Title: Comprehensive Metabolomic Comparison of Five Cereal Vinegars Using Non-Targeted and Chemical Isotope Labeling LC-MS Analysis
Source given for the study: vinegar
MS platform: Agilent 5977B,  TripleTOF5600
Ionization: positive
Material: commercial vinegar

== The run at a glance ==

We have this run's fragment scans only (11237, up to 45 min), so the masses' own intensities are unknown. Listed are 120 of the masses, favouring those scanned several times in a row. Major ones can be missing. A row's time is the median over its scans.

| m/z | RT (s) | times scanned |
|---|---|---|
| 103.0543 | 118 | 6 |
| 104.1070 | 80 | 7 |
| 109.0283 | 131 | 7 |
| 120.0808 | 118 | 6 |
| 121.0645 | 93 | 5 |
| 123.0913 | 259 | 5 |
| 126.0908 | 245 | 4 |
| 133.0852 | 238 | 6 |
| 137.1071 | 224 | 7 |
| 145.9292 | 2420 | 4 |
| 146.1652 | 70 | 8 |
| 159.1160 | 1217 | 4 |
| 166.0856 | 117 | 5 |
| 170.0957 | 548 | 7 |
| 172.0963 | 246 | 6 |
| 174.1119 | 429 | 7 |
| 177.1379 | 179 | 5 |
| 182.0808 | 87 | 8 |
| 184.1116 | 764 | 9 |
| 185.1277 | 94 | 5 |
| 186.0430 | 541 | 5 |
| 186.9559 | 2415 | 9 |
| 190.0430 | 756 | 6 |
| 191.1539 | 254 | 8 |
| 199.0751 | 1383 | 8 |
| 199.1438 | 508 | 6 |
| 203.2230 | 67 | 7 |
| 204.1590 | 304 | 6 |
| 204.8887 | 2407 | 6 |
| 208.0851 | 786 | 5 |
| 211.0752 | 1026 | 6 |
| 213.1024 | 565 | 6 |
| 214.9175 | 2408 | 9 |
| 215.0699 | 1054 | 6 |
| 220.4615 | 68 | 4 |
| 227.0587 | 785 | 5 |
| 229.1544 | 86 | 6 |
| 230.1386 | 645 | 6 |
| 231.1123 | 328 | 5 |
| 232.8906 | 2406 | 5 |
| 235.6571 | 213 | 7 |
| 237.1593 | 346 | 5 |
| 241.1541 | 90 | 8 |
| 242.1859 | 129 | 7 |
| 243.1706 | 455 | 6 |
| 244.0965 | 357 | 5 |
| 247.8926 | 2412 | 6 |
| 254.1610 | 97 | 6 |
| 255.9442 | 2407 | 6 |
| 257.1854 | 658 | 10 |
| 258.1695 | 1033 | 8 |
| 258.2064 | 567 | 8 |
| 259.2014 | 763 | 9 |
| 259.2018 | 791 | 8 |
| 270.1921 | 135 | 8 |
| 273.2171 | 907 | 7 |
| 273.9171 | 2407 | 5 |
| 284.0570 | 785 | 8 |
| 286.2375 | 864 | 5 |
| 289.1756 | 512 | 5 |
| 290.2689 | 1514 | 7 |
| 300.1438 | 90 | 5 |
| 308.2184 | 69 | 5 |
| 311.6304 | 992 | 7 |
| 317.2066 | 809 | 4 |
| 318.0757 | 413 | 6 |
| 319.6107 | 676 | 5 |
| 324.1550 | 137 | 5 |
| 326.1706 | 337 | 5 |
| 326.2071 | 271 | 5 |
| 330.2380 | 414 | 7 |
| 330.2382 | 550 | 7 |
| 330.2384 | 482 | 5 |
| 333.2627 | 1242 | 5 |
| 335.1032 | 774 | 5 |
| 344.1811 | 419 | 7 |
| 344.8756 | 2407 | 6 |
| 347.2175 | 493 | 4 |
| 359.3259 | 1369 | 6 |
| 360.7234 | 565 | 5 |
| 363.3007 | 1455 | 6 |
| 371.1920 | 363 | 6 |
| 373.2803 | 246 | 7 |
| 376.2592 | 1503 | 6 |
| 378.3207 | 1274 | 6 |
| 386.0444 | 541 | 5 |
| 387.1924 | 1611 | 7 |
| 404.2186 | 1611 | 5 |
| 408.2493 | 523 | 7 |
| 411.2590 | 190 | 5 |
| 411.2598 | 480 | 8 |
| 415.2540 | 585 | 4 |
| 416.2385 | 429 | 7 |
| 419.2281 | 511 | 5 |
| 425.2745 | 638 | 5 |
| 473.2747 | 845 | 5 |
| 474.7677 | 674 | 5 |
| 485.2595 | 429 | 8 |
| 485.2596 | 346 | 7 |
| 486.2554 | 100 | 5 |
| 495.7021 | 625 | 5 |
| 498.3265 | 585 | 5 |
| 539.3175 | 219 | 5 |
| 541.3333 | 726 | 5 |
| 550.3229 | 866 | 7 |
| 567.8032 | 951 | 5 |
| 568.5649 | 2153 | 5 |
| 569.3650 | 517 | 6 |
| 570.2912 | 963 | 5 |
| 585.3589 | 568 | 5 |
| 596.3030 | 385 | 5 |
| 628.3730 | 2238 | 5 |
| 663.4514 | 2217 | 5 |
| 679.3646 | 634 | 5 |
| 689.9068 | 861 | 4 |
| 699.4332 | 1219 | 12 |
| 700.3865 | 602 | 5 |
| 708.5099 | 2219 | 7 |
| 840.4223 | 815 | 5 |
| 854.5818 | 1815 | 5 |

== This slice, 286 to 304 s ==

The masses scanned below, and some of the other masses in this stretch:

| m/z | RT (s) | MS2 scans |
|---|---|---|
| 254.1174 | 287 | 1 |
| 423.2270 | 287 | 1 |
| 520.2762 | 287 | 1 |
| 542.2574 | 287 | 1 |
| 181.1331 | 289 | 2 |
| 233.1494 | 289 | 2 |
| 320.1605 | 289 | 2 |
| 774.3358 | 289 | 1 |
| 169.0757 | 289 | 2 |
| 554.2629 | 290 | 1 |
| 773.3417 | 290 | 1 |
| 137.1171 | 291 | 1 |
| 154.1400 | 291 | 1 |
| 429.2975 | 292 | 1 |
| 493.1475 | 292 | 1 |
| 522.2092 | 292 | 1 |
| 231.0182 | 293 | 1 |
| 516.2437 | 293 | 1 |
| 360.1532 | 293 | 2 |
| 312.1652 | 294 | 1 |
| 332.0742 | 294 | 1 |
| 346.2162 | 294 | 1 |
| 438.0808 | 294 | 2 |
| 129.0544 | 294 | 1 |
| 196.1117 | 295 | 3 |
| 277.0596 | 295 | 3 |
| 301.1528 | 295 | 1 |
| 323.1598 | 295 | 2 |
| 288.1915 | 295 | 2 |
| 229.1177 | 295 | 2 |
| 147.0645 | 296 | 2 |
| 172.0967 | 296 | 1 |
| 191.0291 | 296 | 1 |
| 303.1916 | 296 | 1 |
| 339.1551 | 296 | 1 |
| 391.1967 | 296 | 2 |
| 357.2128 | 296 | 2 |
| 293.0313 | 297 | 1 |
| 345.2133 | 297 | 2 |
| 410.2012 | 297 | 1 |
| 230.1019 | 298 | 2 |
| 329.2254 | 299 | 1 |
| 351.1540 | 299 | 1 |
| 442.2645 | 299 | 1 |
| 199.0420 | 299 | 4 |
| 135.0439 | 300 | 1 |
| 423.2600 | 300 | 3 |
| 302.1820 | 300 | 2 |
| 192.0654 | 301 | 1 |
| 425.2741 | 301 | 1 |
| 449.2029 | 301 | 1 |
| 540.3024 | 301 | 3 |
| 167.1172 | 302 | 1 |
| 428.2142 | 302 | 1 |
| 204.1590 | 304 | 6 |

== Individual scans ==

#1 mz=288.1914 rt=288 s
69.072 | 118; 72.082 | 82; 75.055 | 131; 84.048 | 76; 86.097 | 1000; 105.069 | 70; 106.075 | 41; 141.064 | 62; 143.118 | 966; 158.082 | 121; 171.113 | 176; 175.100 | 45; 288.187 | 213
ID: Assigned ions: 143.118 C7H15N2O+, 86.097 C5H12N+. Likely formula C13H25N3O4 ([M+H]+, ion C13H26N3O4+). Confidence 0.95.
Candidates for C13H25N3O4 [M+H]+, with the chance of each: Gly-Ile-Val, CCC(C)C(NC(=O)CN)C(=O)NC(C(=O)O)C(C)C: 0.23; Gly-Leu-Val, CC(C)CC(NC(=O)CN)C(=O)NC(C(=O)O)C(C)C: 0.07; not listed: 0.70

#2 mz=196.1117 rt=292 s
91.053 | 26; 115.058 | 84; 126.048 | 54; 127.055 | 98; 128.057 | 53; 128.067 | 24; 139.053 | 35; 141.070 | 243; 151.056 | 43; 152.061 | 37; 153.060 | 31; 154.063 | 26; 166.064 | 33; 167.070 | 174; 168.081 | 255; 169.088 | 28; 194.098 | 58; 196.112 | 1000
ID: Precursor loses C2H4 to 168.081. Ion formula probably C14H14N+. The call may need more than this one scan. Confidence 0.71.

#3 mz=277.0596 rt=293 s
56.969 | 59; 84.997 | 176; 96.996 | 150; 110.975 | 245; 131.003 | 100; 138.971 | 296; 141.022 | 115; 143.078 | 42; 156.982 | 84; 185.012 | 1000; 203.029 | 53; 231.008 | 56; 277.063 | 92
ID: Likely metal adduct ion. Confidence 0.53.

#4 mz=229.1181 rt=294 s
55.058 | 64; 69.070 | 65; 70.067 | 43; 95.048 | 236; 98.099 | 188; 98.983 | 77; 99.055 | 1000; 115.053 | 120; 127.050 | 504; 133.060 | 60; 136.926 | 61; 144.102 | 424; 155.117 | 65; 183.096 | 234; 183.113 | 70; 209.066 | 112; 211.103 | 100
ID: Ion formula probably C10H17N2O4+. The call may need more than this one scan. Confidence 0.83.

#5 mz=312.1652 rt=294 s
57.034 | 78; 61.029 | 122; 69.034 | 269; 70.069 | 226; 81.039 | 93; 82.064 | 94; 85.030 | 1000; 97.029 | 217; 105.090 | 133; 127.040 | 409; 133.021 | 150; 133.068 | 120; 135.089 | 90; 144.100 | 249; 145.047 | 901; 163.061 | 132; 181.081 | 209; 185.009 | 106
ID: Small ions: 105.090 C5H13O2+, 97.029 C5H5O2+, 61.029 C2H5O2+, 57.034 C3H5O+.

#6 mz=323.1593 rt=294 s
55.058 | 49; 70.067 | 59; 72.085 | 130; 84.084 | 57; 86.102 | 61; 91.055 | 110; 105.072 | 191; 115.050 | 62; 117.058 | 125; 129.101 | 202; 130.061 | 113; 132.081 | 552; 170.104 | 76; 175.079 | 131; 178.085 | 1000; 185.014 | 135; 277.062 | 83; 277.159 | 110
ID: Composition C16H23N2O5+; not identified further. This scan alone may not settle the call.

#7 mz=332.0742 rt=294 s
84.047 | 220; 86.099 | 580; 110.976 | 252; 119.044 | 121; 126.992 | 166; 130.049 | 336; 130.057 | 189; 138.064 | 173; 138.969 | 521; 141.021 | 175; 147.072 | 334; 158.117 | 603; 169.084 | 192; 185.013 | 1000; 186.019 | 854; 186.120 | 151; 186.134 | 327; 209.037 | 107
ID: Precursor loses C6H10O4 to 186.019.

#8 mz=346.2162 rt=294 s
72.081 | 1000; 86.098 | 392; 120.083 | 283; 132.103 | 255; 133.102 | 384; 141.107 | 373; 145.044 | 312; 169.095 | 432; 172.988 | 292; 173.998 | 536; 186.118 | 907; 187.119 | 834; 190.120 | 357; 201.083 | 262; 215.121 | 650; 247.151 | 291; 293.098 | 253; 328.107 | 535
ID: Small ions: 133.102 C10H13+, 132.103 C6H14NO2+, 86.098 C5H12N+, 72.081 C4H10N+.

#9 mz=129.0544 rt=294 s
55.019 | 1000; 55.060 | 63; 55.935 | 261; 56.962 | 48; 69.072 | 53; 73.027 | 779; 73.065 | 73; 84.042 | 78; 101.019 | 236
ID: Ion formula probably C6H9O3+. Much of the strong signal is not assigned to this ion.

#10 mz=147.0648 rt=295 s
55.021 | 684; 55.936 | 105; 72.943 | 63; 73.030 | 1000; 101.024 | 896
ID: Precursor loses C2H6O to 101.024. Small ions: 101.024 C4H5O3+.

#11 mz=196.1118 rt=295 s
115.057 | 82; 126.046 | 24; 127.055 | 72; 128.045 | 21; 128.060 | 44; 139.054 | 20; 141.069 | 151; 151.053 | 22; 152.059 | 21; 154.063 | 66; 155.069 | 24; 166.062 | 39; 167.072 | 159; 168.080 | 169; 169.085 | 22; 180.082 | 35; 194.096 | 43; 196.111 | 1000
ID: Precursor loses C2H4 to 168.080. Ion formula probably C14H14N+. The call may need more than this one scan.

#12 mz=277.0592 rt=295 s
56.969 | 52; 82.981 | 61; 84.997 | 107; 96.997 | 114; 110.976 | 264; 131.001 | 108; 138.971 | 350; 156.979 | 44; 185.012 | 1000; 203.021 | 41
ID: Likely metal adduct ion. Confidence 0.53.

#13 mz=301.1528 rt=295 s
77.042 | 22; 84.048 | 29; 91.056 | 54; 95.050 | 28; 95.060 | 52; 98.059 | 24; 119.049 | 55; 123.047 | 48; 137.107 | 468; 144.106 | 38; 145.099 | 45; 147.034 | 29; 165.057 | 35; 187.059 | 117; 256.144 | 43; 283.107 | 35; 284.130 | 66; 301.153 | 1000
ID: Small ions: 95.060 C5H7N2+, 95.050 C6H7O+.

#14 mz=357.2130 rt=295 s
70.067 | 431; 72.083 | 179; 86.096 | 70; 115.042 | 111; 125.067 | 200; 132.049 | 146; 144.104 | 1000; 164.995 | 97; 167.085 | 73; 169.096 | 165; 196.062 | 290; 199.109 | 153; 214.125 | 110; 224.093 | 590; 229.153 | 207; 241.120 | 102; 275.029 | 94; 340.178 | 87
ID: Ion formula probably C16H29N4O5+. This scan alone may not settle the call.

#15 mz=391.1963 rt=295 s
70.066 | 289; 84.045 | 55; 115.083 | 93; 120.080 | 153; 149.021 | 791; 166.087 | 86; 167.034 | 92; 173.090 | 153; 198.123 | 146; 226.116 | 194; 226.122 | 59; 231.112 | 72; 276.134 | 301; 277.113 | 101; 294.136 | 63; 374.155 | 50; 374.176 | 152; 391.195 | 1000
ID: Likely formula C19H26N4O5 ([M+H]+, ion C19H27N4O5+).

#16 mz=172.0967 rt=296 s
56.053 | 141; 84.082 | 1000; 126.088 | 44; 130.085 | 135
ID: Ion formula probably C8H14NO3+. The call may need more than this one scan. Confidence 0.83.

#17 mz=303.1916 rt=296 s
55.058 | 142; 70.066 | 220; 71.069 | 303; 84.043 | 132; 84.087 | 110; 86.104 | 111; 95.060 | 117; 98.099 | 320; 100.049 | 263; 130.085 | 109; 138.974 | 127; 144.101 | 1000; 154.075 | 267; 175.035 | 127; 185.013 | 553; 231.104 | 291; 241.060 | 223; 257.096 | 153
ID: Ion formula probably C14H27N2O5+. The call may need more than this one scan.

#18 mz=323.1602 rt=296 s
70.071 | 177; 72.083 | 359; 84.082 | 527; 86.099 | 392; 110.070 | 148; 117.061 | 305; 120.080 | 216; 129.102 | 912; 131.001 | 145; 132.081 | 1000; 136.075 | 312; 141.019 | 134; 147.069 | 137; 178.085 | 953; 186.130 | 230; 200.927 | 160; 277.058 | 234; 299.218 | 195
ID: Small ions: 132.081 C9H10N+.

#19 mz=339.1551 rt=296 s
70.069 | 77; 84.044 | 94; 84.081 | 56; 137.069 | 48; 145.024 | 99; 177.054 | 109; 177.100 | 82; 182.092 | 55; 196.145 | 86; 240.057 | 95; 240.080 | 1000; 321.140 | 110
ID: Small ions: 84.081 C5H10N+, 84.044 C4H6NO+.

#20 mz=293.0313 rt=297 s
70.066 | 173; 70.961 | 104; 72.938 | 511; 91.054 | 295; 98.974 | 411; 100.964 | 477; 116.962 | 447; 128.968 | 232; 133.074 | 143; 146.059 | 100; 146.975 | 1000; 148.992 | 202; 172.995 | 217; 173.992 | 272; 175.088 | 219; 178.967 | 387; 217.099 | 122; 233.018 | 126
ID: Precursor loses C6H10O4 to 146.975. Small ions: 91.054 C7H7+, 70.066 C4H8N+.

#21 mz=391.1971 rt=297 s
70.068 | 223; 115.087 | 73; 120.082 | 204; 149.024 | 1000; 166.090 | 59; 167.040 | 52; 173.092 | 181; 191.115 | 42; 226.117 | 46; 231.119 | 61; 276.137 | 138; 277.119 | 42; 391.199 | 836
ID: Likely formula C19H26N4O5 ([M+H]+, ion C19H27N4O5+). This scan alone may not settle the call. Confidence 0.89.
Candidates for C19H26N4O5 [M+H]+, with the chance of each: Pro-Gln-Phe, NC(=O)CCC(NC(=O)C1CCCN1)C(=O)NC(Cc1ccccc1)C(=O)O: 0.41; not listed: 0.59

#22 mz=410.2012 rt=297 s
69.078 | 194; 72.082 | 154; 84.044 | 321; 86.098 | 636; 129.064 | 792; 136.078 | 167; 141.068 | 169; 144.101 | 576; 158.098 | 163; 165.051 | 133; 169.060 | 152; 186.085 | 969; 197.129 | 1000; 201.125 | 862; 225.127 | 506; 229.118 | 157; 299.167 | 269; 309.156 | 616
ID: Precursor loses C12H20O10 to 86.098. Small ions: 86.098 C5H12N+, 84.044 C4H6NO+, 72.082 C4H10N+.

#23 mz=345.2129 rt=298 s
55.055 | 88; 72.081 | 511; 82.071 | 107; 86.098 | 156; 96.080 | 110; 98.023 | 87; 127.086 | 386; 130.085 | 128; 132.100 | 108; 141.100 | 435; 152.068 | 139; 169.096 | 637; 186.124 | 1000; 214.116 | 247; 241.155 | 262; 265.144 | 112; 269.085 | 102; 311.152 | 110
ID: Likely formula C15H28N4O5 ([M+H]+, ion C15H29N4O5+). Confidence 0.95.
Candidates for C15H28N4O5 [M+H]+, with the chance of each: Asn-Val-Ile, CCC(C)C(NC(=O)C(NC(=O)C(N)CC(N)=O)C(C)C)C(=O)O: 0.11; Asn-Val-Leu, CC(C)CC(NC(=O)C(NC(=O)C(N)CC(N)=O)C(C)C)C(=O)O: 0.05; not listed: 0.84

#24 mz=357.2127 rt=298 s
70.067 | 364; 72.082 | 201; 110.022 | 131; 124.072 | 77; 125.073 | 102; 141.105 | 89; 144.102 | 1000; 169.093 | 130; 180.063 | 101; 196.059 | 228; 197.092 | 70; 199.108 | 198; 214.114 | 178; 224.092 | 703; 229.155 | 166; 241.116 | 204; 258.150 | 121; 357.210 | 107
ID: Ion formula probably C16H29N4O5+. This scan alone may not settle the call. Confidence 0.81.
Candidates for C16H28N4O5 [M+H]+, with the chance of each: CCOC(=O)C1CCCN1C(=O)C(CC(N)=O)NC(=O)C(N)C(C)C (in silico): 0.10; not listed: 0.90

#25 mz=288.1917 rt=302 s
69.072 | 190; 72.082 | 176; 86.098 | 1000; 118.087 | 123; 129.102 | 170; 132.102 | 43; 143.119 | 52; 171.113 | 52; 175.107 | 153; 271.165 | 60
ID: Likely formula C13H25N3O4 ([M+H]+, ion C13H26N3O4+).

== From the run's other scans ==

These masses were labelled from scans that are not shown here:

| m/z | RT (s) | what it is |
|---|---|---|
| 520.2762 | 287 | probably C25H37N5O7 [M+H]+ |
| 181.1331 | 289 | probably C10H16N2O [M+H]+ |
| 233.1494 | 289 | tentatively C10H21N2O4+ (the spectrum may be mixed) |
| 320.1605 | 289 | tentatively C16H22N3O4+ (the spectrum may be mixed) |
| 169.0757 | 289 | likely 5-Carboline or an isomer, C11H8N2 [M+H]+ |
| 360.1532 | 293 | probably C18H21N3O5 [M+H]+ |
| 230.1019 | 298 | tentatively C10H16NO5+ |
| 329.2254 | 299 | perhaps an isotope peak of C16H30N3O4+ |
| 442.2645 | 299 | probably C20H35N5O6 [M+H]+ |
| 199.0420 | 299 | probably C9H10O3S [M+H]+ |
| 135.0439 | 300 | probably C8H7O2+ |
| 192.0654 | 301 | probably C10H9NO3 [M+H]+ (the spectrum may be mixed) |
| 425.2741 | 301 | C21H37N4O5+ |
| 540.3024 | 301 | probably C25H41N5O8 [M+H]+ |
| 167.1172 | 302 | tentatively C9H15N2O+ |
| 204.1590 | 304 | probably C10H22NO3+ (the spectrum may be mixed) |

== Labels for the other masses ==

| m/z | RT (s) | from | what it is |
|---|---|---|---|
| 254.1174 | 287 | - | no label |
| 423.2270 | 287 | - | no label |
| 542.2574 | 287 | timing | probably [M+Na]+ of the molecule that gives 520.2762 (C25H37N5O7) |
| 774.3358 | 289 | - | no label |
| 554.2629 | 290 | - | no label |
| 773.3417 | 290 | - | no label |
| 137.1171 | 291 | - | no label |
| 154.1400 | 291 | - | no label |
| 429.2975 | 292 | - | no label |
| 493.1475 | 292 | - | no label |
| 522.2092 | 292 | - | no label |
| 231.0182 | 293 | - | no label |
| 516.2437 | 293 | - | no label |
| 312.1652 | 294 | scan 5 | no label |
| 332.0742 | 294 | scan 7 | no label |
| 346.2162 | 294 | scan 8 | no label |
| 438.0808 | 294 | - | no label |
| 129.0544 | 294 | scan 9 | tentatively C6H9O3+ (the spectrum may be mixed) |
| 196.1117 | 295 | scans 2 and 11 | tentatively C14H14N+ |
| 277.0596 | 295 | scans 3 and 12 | probably a metal adduct ion |
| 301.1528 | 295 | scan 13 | no label |
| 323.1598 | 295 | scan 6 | probably C16H23N2O5+ |
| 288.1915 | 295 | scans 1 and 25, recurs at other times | probably C13H25N3O4 [M+H]+ (perhaps background, or a peak's tail) |
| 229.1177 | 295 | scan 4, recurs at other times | tentatively C10H17N2O4+ (perhaps background, or a peak's tail) |
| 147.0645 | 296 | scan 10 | no label |
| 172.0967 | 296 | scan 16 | tentatively C8H14NO3+ |
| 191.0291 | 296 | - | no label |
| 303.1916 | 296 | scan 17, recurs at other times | tentatively C14H27N2O5+ (perhaps background, or a peak's tail) |
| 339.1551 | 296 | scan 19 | no label |
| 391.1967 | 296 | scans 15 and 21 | probably C19H26N4O5 [M+H]+ |
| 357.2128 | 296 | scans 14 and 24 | tentatively C16H29N4O5+ |
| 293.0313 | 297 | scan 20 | no label |
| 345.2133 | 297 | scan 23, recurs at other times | probably C15H28N4O5 [M+H]+ (perhaps background, or a peak's tail) |
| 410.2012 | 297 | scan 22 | no label |
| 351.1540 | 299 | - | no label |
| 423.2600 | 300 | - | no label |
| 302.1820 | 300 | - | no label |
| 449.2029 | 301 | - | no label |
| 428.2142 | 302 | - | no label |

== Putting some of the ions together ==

- At 287 s, 2 masses probably come from one molecule, C25H37N5O7: 520.2762 [M+H]+ and 542.2574 [M+Na]+.